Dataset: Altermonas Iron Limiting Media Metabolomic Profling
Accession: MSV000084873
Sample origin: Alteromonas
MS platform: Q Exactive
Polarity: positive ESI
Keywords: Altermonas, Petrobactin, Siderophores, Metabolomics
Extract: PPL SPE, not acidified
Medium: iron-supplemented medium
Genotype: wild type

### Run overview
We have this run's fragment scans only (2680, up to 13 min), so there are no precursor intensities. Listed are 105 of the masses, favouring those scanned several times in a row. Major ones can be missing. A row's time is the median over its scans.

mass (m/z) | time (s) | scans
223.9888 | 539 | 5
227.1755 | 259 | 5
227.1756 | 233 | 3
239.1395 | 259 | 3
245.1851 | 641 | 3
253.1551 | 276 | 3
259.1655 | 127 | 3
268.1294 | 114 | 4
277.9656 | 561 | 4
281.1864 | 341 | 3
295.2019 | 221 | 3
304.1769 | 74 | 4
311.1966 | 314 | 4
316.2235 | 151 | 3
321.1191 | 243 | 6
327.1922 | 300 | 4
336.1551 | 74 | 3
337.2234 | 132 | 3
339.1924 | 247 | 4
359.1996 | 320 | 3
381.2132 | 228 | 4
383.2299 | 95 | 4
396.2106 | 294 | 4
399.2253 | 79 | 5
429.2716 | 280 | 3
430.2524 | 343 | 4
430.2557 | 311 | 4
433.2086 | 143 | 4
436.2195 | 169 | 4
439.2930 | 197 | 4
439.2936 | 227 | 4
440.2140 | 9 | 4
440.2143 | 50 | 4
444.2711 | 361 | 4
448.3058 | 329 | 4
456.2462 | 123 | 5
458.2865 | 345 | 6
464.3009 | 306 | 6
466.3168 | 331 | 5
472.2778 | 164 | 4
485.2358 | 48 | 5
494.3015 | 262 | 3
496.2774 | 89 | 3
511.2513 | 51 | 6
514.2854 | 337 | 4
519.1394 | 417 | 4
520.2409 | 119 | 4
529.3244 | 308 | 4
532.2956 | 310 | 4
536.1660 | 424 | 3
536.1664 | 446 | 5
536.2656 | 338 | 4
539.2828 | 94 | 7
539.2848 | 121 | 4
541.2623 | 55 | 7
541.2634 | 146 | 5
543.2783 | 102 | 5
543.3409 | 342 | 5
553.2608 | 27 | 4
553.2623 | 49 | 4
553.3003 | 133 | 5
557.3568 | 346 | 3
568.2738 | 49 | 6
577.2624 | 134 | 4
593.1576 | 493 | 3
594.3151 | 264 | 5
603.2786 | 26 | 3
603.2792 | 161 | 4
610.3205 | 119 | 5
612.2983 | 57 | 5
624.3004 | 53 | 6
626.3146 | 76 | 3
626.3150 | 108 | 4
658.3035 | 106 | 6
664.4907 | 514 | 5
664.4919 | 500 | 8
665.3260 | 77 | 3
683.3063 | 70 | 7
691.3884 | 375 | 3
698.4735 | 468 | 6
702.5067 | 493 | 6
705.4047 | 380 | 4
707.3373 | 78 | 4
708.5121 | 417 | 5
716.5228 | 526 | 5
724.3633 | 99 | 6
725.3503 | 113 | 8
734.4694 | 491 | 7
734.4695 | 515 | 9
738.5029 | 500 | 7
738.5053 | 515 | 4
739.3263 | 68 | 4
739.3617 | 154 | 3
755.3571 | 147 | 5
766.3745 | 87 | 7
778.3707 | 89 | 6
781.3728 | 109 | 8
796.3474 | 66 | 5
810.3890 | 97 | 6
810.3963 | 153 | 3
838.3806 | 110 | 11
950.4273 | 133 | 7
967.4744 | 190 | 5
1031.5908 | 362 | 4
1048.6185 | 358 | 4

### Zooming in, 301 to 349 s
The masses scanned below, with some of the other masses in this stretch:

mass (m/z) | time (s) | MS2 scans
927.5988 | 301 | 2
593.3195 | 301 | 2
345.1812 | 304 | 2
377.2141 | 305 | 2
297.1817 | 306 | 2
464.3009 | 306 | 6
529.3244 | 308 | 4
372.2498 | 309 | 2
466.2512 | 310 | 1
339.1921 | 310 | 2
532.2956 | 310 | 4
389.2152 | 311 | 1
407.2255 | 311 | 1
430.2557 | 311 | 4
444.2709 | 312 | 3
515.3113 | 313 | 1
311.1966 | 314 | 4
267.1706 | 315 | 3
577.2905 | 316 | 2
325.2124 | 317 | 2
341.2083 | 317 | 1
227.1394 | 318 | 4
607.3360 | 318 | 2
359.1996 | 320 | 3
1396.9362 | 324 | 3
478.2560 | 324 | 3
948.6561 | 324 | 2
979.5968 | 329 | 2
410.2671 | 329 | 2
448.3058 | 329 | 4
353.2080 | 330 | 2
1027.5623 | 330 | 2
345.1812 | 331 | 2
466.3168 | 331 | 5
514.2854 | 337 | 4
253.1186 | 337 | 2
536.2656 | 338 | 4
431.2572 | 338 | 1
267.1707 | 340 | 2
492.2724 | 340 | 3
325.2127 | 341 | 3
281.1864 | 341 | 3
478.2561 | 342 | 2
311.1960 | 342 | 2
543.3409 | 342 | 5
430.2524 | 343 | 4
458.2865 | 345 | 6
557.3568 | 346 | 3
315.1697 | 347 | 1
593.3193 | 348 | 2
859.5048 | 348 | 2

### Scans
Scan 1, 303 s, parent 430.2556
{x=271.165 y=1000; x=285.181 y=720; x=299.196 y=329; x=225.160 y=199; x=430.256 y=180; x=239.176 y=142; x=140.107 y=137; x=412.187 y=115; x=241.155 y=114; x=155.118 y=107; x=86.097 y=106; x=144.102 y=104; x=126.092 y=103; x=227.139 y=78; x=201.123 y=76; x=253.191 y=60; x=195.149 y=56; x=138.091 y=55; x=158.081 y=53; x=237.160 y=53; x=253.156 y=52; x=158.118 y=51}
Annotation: C20H36N3O7+; most likely C20H35N3O7 as [M+H]+. No structure assigned. Confidence 0.95. Likely class: Carboxylic acids and derivatives.
Assigned peaks:
430.256 C20H36N3O7+ (precursor)
299.196 C15H27N2O4+
285.181 C14H25N2O4+
271.165 C13H23N2O4+
253.191 C14H25N2O2+
253.156 C13H21N2O3+
241.155 C12H21N2O3+
239.176 C13H23N2O2+
237.160 C13H21N2O2+
227.139 C11H19N2O3+
225.160 C12H21N2O2+
201.123 C9H17N2O3+
195.149 C11H19N2O+
158.118 C8H16NO2+
158.081 C7H12NO3+
155.118 C8H15N2O+
144.102 C7H14NO2+
140.107 C8H14NO+
138.091 C8H12NO+
126.092 C7H12NO+
86.097 C5H12N+

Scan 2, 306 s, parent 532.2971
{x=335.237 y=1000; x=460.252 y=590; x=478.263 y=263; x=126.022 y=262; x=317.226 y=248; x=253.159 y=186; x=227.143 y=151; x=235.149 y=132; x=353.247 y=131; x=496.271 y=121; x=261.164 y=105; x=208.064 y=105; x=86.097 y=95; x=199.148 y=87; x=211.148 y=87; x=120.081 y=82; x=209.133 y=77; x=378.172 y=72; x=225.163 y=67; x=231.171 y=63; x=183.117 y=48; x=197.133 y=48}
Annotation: Low-mass fragments fit 120.081 C8H10N+, 86.097 C5H12N+.

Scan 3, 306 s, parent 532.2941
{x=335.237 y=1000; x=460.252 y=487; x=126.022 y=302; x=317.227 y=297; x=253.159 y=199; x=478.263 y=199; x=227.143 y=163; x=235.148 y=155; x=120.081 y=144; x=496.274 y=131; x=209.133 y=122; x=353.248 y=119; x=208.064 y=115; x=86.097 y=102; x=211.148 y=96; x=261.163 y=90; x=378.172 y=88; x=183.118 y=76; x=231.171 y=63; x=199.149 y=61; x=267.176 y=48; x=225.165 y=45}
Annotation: C26H46NO8S+; most likely C26H45NO8S as [M+H]+. No structure assigned. Confidence 0.96. Likely class: Steroids and steroid derivatives.
Possible structures for C26H45NO8S [M+H]+ (probability):
CC(CCC(=O)NCCS(=O)(=O)O)C1CCC2(O)C3C(O)CC4CC(O)CC(O)C4(C)C3CCC12C 0.04
CC(CCC(=O)NCCS(=O)(=O)O)C1CCC2C3C(O)C(O)C4CC(O)CCC4(C)C3CC(O)C12C (in silico) 0.03
CC(CCC(=O)NCCS(=O)(=O)O)C1CCC2C3C(O)CC4CC(O)CC(O)C4(C)C3CC(O)C12C (in silico) 0.03
none of these 0.90
Assigned peaks:
496.274 C26H42NO6S+ (loss of 2 H2O)
478.263 C26H40NO5S+ (loss of 3 H2O)
460.252 C26H38NO4S+
353.248 C24H33O2+
335.237 C24H31O+
317.227 C24H29+
267.176 C19H23O+
261.163 C20H21+
253.159 C18H21O+
235.148 C18H19+
227.143 C16H19O+
225.165 C17H21+
211.148 C16H19+
209.133 C16H17+
208.064 C7H14NO4S+
199.149 C15H19+
183.118 C14H15+
126.022 C2H8NO3S+
120.081 C8H10N+
86.097 C5H12N+

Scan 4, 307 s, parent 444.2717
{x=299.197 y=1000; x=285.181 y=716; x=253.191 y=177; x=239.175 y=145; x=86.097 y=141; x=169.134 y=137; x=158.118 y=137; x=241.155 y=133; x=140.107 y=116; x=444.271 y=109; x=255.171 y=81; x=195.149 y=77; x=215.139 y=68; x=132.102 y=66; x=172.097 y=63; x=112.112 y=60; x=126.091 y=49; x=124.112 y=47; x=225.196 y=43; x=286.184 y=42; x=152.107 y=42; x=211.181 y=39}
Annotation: C21H38N3O7+; most likely C21H37N3O7 as [M+H]+. No structure assigned. Confidence 0.86. Likely class: Carboxylic acids and derivatives.
Assigned peaks:
444.271 C21H38N3O7+ (precursor)
299.197 C15H27N2O4+
285.181 C14H25N2O4+
255.171 C13H23N2O3+
253.191 C14H25N2O2+
241.155 C12H21N2O3+
239.175 C13H23N2O2+
225.196 C13H25N2O+
215.139 C10H19N2O3+
195.149 C11H19N2O+
172.097 C8H14NO3+
169.134 C9H17N2O+
158.118 C8H16NO2+
152.107 C9H14NO+
140.107 C8H14NO+
132.102 C6H14NO2+
126.091 C7H12NO+
124.112 C8H14N+
112.112 C7H14N+
86.097 C5H12N+

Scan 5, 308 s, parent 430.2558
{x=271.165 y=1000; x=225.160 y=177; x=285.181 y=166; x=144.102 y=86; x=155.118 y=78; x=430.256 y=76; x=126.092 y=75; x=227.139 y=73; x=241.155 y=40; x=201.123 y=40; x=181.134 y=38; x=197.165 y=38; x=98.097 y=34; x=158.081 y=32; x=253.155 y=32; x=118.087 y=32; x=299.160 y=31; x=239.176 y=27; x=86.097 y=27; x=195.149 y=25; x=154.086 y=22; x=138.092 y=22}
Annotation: C20H36N3O7+; most likely C20H35N3O7 as [M+H]+. No structure assigned. Confidence 0.98. Likely class: Carboxylic acids and derivatives.
Assigned peaks:
430.256 C20H36N3O7+ (precursor)
285.181 C14H25N2O4+
271.165 C13H23N2O4+
241.155 C12H21N2O3+
227.139 C11H19N2O3+
225.160 C12H21N2O2+
155.118 C8H15N2O+
144.102 C7H14NO2+
126.092 C7H12NO+

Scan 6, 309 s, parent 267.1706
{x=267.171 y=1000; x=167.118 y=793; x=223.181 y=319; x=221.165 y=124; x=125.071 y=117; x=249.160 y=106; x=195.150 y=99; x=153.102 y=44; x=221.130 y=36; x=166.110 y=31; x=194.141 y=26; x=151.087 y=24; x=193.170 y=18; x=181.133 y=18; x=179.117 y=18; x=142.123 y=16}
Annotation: Composition C14H23N2O3+; not identified further. Confidence 0.99.
Assigned peaks:
267.171 C14H23N2O3+ (precursor)
249.160 C14H21N2O2+ (loss of H2O)
223.181 C13H23N2O+ (loss of CO2)
221.165 C13H21N2O+ (loss of CH2O2)
195.150 C11H19N2O+ (loss of C3H4O2)
167.118 C9H15N2O+
153.102 C8H13N2O+
125.071 C6H9N2O+

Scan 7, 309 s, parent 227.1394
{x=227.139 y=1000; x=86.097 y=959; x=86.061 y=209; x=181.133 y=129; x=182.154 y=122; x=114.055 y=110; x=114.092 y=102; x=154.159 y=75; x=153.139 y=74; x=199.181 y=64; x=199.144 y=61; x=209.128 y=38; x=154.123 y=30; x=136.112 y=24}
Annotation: Composition C11H19N2O3+; not identified further. Confidence 1.00. Likely class: Carboxylic acids and derivatives.
Assigned peaks:
227.139 C11H19N2O3+ (precursor)
199.144 C10H19N2O2+ (loss of CO)
181.133 C10H17N2O+ (loss of CH2O2)
153.139 C9H17N2+ (loss of C2H2O3)
114.092 C6H12NO+
114.055 C5H8NO2+
86.097 C5H12N+
86.061 C4H8NO+

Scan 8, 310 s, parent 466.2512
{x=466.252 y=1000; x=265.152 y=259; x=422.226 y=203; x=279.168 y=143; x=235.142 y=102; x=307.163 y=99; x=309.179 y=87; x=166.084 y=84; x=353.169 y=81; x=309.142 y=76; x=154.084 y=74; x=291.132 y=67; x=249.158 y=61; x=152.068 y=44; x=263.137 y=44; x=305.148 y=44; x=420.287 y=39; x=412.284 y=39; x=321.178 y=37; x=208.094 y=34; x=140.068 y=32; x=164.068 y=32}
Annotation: Appears at about the same time as scan 4, and together they fit one molecule, C21H37N3O7, as [M+H]+ there and [M+Na]+ here. So this ion is probably C21H37N3NaO7+.
Assigned peaks:
466.252 C21H37N3NaO7+ (precursor)
422.226 C19H33N3NaO6+ (loss of C2H4O)
353.169 C15H26N2NaO6+
321.178 C15H26N2NaO4+
309.179 C14H26N2NaO4+
309.142 C13H22N2NaO5+
307.163 C14H24N2NaO4+
305.148 C14H22N2NaO4+
291.132 C13H20N2NaO4+
279.168 C13H24N2NaO3+
265.152 C12H22N2NaO3+
263.137 C12H20N2NaO3+
249.158 C12H22N2NaO2+
235.142 C11H20N2NaO2+
208.094 C9H15NNaO3+
166.084 C7H13NNaO2+
164.068 C7H11NNaO2+
154.084 C6H13NNaO2+
152.068 C6H11NNaO2+
140.068 C5H11NNaO2+

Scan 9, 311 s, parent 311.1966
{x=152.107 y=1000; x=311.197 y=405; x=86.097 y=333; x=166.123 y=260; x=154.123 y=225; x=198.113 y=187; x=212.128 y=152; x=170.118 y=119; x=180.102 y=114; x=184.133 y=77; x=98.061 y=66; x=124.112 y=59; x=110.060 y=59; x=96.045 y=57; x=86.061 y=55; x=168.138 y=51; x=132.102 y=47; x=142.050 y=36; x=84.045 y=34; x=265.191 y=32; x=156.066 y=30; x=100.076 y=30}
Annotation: Composition C16H27N2O4+; not identified further. Confidence 0.98. Likely class: Carboxylic acids and derivatives.
Assigned peaks:
311.197 C16H27N2O4+ (precursor)
212.128 C11H18NO3+ (loss of C5H9NO)
198.113 C10H16NO3+
184.133 C10H18NO2+
180.102 C10H14NO2+
170.118 C9H16NO2+
168.138 C10H18NO+
166.123 C10H16NO+
154.123 C9H16NO+
152.107 C9H14NO+
132.102 C6H14NO2+
124.112 C8H14N+
110.060 C6H8NO+
98.061 C5H8NO+
96.045 C5H6NO+
86.097 C5H12N+
86.061 C4H8NO+

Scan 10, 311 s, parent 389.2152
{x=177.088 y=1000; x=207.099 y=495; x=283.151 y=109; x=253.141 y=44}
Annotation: C15H29N6O6+; most likely C15H28N6O6 as [M+H]+. No structure assigned. Confidence 0.88.
Possible structures for C15H28N6O6 [M+H]+ (probability):
COCN(COC)c1nc(N(COC)COC)nc(N2COC(C)OC2)n1 0.10
COCN(COC)c1nc(N(COC)COC)nc(N(COC)C(C)=O)n1 (in silico) 0.03
none of these 0.87
Assigned peaks:
283.151 C11H19N6O3+
207.099 C8H11N6O+
177.088 C7H9N6+

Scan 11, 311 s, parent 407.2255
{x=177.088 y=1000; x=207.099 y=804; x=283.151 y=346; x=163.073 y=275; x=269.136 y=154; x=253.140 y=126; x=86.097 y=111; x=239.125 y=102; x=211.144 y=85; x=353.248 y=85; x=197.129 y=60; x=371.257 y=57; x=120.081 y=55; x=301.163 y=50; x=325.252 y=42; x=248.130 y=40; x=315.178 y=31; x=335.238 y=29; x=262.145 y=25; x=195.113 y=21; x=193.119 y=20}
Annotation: C15H31N6O7+; most likely C15H30N6O7 as [M+H]+. No structure assigned. Confidence 0.73.
Possible structures for C15H30N6O7 [M+H]+ (probability):
COCOCN(COC)c1nc(N(CO)COC)nc(N(COC)COC)n1 0.49
none of these 0.51
Assigned peaks:
301.163 C11H21N6O4+
283.151 C10H23N2O7+
253.140 C9H21N2O6+
239.125 C8H19N2O6+
211.144 C11H19N2O2+
207.099 C8H11N6O+
197.129 C10H17N2O2+
177.088 C7H9N6+
163.073 C6H7N6+
120.081 C8H10N+
86.097 C5H12N+

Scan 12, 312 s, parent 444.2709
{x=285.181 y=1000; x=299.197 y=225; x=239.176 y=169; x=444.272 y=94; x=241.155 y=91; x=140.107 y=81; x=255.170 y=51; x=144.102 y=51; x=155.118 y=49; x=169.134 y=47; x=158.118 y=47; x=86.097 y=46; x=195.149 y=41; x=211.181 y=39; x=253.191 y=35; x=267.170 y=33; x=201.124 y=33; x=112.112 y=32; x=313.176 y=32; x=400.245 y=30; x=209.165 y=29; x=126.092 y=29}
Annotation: C21H38N3O7+; most likely C21H37N3O7 as [M+H]+. No structure assigned. Confidence 0.87. Likely class: Carboxylic acids and derivatives.
Assigned peaks:
444.272 C21H38N3O7+ (precursor)
299.197 C15H27N2O4+
285.181 C14H25N2O4+
255.170 C13H23N2O3+
241.155 C12H21N2O3+
239.176 C13H23N2O2+
195.149 C11H19N2O+
169.134 C9H17N2O+
158.118 C8H16NO2+
155.118 C8H15N2O+
144.102 C7H14NO2+
140.107 C8H14NO+
86.097 C5H12N+

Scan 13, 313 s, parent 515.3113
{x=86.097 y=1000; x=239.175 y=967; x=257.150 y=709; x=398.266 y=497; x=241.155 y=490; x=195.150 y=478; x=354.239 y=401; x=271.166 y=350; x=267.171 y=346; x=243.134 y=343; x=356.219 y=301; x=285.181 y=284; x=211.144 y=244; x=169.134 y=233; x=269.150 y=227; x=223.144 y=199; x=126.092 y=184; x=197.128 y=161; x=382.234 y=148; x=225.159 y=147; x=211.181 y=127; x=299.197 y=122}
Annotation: Low-mass fragments fit 169.134 C9H17N2O+, 126.092 C7H12NO+, 86.097 C5H12N+. Possible markers: 86.097 (leucine or isoleucine immonium). Ranked ion formulas (unconfirmed): C29H43N2O6+, score 0.34.

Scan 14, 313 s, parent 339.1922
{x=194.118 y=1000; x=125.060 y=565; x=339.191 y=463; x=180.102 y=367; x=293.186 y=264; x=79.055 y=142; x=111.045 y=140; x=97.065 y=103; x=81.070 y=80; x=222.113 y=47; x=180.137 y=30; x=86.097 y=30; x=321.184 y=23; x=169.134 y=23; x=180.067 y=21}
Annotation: C17H27N2O5+; most likely C17H26N2O5 as [M+H]+. No structure assigned. Confidence 0.86.
Assigned peaks:
339.191 C17H27N2O5+ (precursor)
293.186 C16H25N2O3+ (loss of CH2O2)
222.113 C12H16NO3+
194.118 C11H16NO2+
180.102 C10H14NO2+
125.060 C7H9O2+
111.045 C6H7O2+
97.065 C6H9O+
81.070 C6H9+
79.055 C6H7+

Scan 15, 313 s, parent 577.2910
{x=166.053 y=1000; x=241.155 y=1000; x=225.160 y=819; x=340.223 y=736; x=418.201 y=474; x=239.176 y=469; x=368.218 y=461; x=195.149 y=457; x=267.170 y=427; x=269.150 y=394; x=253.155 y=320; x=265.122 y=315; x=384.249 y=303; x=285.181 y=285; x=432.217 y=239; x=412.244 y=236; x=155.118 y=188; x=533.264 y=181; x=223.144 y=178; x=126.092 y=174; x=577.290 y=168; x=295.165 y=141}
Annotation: Low-mass fragments fit 155.118 C8H15N2O+, 126.092 C7H12NO+.

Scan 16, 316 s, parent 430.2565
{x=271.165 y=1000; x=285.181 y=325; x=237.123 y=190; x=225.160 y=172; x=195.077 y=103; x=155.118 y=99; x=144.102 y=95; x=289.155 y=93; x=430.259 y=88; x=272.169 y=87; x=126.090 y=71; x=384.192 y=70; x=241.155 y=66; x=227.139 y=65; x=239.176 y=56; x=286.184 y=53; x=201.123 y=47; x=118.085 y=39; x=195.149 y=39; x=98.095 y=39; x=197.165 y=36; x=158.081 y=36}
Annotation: C20H36N3O7+; most likely C20H35N3O7 as [M+H]+. No structure assigned. Confidence 0.88. Likely class: Carboxylic acids and derivatives.
Assigned peaks:
430.259 C20H36N3O7+ (precursor)
285.181 C14H25N2O4+
271.165 C13H23N2O4+
241.155 C12H21N2O3+
239.176 C13H23N2O2+
237.123 C12H17N2O3+
227.139 C11H19N2O3+
225.160 C12H21N2O2+
201.123 C9H17N2O3+
195.077 C9H11N2O3+
155.118 C8H15N2O+
144.102 C7H14NO2+

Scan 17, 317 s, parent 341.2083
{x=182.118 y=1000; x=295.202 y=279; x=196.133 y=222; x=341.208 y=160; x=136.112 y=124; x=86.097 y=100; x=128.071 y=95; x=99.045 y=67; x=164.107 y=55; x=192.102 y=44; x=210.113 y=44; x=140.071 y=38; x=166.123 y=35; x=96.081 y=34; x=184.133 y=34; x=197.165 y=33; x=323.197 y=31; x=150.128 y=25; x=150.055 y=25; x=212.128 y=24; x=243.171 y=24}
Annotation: C17H29N2O5+; most likely C17H28N2O5 as [M+H]+. No structure assigned. Confidence 0.85. Likely class: Carboxylic acids and derivatives.
Assigned peaks:
341.208 C17H29N2O5+ (precursor)
295.202 C16H27N2O3+ (loss of CH2O2)
210.113 C11H16NO3+
196.133 C11H18NO2+
192.102 C11H14NO2+
182.118 C10H16NO2+
164.107 C10H14NO+
136.112 C9H14N+
128.071 C6H10NO2+
99.045 C5H7O2+
86.097 C5H12N+

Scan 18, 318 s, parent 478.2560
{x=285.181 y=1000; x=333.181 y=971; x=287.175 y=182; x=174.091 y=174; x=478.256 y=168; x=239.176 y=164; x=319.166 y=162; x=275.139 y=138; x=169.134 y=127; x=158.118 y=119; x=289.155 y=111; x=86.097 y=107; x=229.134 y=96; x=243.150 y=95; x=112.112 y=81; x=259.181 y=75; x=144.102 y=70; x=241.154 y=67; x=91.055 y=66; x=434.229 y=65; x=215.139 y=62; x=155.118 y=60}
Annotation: C24H36N3O7+; most likely C24H35N3O7 as [M+H]+. No structure assigned. This scan alone may not settle the call. Confidence 0.82.
Assigned peaks:
478.256 C24H36N3O7+ (precursor)
434.229 C22H32N3O6+ (loss of C2H4O)
333.181 C18H25N2O4+
319.166 C17H23N2O4+
289.155 C16H21N2O3+
287.175 C17H23N2O2+
285.181 C14H25N2O4+
275.139 C15H19N2O3+
259.181 C16H23N2O+
243.150 C15H19N2O+
241.154 C12H21N2O3+
239.176 C13H23N2O2+
229.134 C14H17N2O+
215.139 C10H19N2O3+
174.091 C11H12NO+
169.134 C9H17N2O+
158.118 C8H16NO2+
155.118 C8H15N2O+
144.102 C7H14NO2+
112.112 C7H14N+
91.055 C7H7+
86.097 C5H12N+

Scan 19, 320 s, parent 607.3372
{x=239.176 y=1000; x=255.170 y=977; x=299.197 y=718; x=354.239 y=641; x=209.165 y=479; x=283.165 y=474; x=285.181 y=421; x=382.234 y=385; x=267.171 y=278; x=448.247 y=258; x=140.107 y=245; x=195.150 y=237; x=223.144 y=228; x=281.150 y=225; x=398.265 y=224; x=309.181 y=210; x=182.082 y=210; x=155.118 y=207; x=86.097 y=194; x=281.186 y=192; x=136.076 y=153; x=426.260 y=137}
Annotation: Low-mass fragments fit 155.118 C8H15N2O+, 140.107 C8H14NO+, 136.076 C8H10NO+, 86.097 C5H12N+. Possible markers: 136.076 (tyrosine immonium), 86.097 (leucine or isoleucine immonium).

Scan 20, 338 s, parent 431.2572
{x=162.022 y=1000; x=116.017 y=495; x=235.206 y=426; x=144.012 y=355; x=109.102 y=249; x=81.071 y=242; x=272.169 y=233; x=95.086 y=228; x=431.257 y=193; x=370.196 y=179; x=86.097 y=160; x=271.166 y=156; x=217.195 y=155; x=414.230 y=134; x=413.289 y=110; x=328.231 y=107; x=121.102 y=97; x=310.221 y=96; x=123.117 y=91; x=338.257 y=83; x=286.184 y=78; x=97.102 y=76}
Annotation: Best ion formula, uncertain: C21H39N2O5S+. Confidence 0.73.
Possible structures for C21H38N2O5S [M+H]+ (probability):
CCCCCCCCCCCCC=CC(SCC(N)C(=O)NCC(=O)O)C(=O)O 0.23
none of these 0.77
Assigned peaks:
431.257 C21H39N2O5S+ (precursor)
414.230 C21H36NO5S+ (loss of NH3)
328.231 C18H34NO2S+
310.221 C18H32NOS+
286.184 C15H28NO2S+
272.169 C14H26NO2S+
271.166 C13H23N2O4+
235.206 C16H27O+
217.195 C16H25+
162.022 C5H8NO3S+
144.012 C5H6NO2S+
123.117 C9H15+
121.102 C9H13+
116.017 C4H6NOS+
109.102 C8H13+
97.102 C7H13+
95.086 C7H11+
86.097 C5H12N+
81.071 C6H9+

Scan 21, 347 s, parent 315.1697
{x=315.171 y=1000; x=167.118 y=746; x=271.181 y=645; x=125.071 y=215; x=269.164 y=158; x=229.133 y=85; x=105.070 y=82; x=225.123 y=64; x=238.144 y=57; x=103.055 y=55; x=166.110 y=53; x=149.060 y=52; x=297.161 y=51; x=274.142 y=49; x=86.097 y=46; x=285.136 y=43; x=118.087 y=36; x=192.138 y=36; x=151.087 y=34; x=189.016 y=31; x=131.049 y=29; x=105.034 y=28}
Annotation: C18H23N2O3+; most likely C18H22N2O3 as [M+H]+. No structure assigned. Confidence 0.76.
Assigned peaks:
315.171 C18H23N2O3+ (precursor)
297.161 C18H21N2O2+ (loss of H2O)
271.181 C17H23N2O+ (loss of CO2)
269.164 C17H21N2O+ (loss of CH2O2)
238.144 C13H20NO3+ (loss of C5H3N)
229.133 C14H17N2O+ (loss of C4H6O2)
225.123 C11H17N2O3+ (loss of C7H6)
192.138 C12H18NO+
167.118 C9H15N2O+
151.087 C8H11N2O+
149.060 C9H9O2+
125.071 C6H9N2O+
118.087 C5H12NO2+
105.070 C8H9+
103.055 C8H7+
86.097 C5H12N+

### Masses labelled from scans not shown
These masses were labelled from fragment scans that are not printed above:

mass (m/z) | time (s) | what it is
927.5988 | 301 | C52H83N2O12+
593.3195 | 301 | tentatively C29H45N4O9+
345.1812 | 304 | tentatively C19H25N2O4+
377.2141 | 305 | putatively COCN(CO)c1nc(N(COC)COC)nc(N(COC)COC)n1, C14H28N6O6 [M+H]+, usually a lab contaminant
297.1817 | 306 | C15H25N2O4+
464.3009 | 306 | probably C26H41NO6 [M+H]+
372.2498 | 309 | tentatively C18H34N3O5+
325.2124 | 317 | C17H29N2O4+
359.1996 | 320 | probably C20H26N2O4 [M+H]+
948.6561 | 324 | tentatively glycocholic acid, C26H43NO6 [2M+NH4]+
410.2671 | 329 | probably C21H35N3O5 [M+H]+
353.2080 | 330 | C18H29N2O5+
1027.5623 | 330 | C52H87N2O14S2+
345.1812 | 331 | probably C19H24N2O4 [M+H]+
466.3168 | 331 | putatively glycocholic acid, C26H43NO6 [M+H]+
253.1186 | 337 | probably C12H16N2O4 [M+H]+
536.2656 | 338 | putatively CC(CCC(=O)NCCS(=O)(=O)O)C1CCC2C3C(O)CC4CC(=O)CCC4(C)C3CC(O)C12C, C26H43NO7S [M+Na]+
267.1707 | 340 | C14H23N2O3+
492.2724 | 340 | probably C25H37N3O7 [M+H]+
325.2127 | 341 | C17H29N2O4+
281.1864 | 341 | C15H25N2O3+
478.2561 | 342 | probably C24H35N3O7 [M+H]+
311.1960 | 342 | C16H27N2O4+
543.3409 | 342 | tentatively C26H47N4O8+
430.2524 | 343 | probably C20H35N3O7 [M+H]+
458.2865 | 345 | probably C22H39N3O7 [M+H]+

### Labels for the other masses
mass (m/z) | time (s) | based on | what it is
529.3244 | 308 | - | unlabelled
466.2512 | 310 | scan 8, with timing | probably [M+Na]+ of the molecule that gives 444.2709 (C21H37N3O7)
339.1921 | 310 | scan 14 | probably C17H26N2O5 [M+H]+
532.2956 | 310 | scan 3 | probably C26H45NO8S [M+H]+
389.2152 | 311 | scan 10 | probably C15H28N6O6 [M+H]+
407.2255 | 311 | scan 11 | probably C15H30N6O7 [M+H]+
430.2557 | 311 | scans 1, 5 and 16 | probably C20H35N3O7 [M+H]+
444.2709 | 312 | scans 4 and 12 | probably C21H37N3O7 [M+H]+
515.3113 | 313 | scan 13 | unlabelled
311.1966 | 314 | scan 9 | C16H27N2O4+
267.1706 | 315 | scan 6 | C14H23N2O3+
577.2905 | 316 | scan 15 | unlabelled
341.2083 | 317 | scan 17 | probably C17H28N2O5 [M+H]+
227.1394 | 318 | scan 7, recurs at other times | C11H19N2O3+ (perhaps background, or a peak's tail)
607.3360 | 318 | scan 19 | unlabelled
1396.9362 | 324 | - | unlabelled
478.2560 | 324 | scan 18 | probably C24H35N3O7 [M+H]+
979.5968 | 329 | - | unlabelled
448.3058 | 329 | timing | probably [M+H-H2O]+ of the molecule that gives 466.3168 (putatively glycocholic acid)
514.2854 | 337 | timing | probably [M+H]+ of the molecule that gives 536.2656 (C26H43NO7S)
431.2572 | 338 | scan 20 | tentatively C21H39N2O5S+
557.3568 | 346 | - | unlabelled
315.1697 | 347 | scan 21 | probably C18H22N2O3 [M+H]+
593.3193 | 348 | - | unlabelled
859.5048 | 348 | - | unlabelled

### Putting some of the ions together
- At 312 s, 2 masses probably come from one molecule, C21H37N3O7: 444.2709 [M+H]+ and 466.2512 [M+Na]+.
- At 331 s, 2 masses probably come from one molecule, putatively glycocholic acid (C26H43NO6): 466.3168 [M+H]+ and 448.3058 [M+H-H2O]+.
- At 338 s, 2 masses probably come from one molecule, putatively CC(CCC(=O)NCCS(=O)(=O)O)C1CCC2C3C(O)CC4CC(=O)CCC4(C)C3CC(O)C12C (C26H43NO7S): 536.2656 [M+Na]+ and 514.2854 [M+H]+.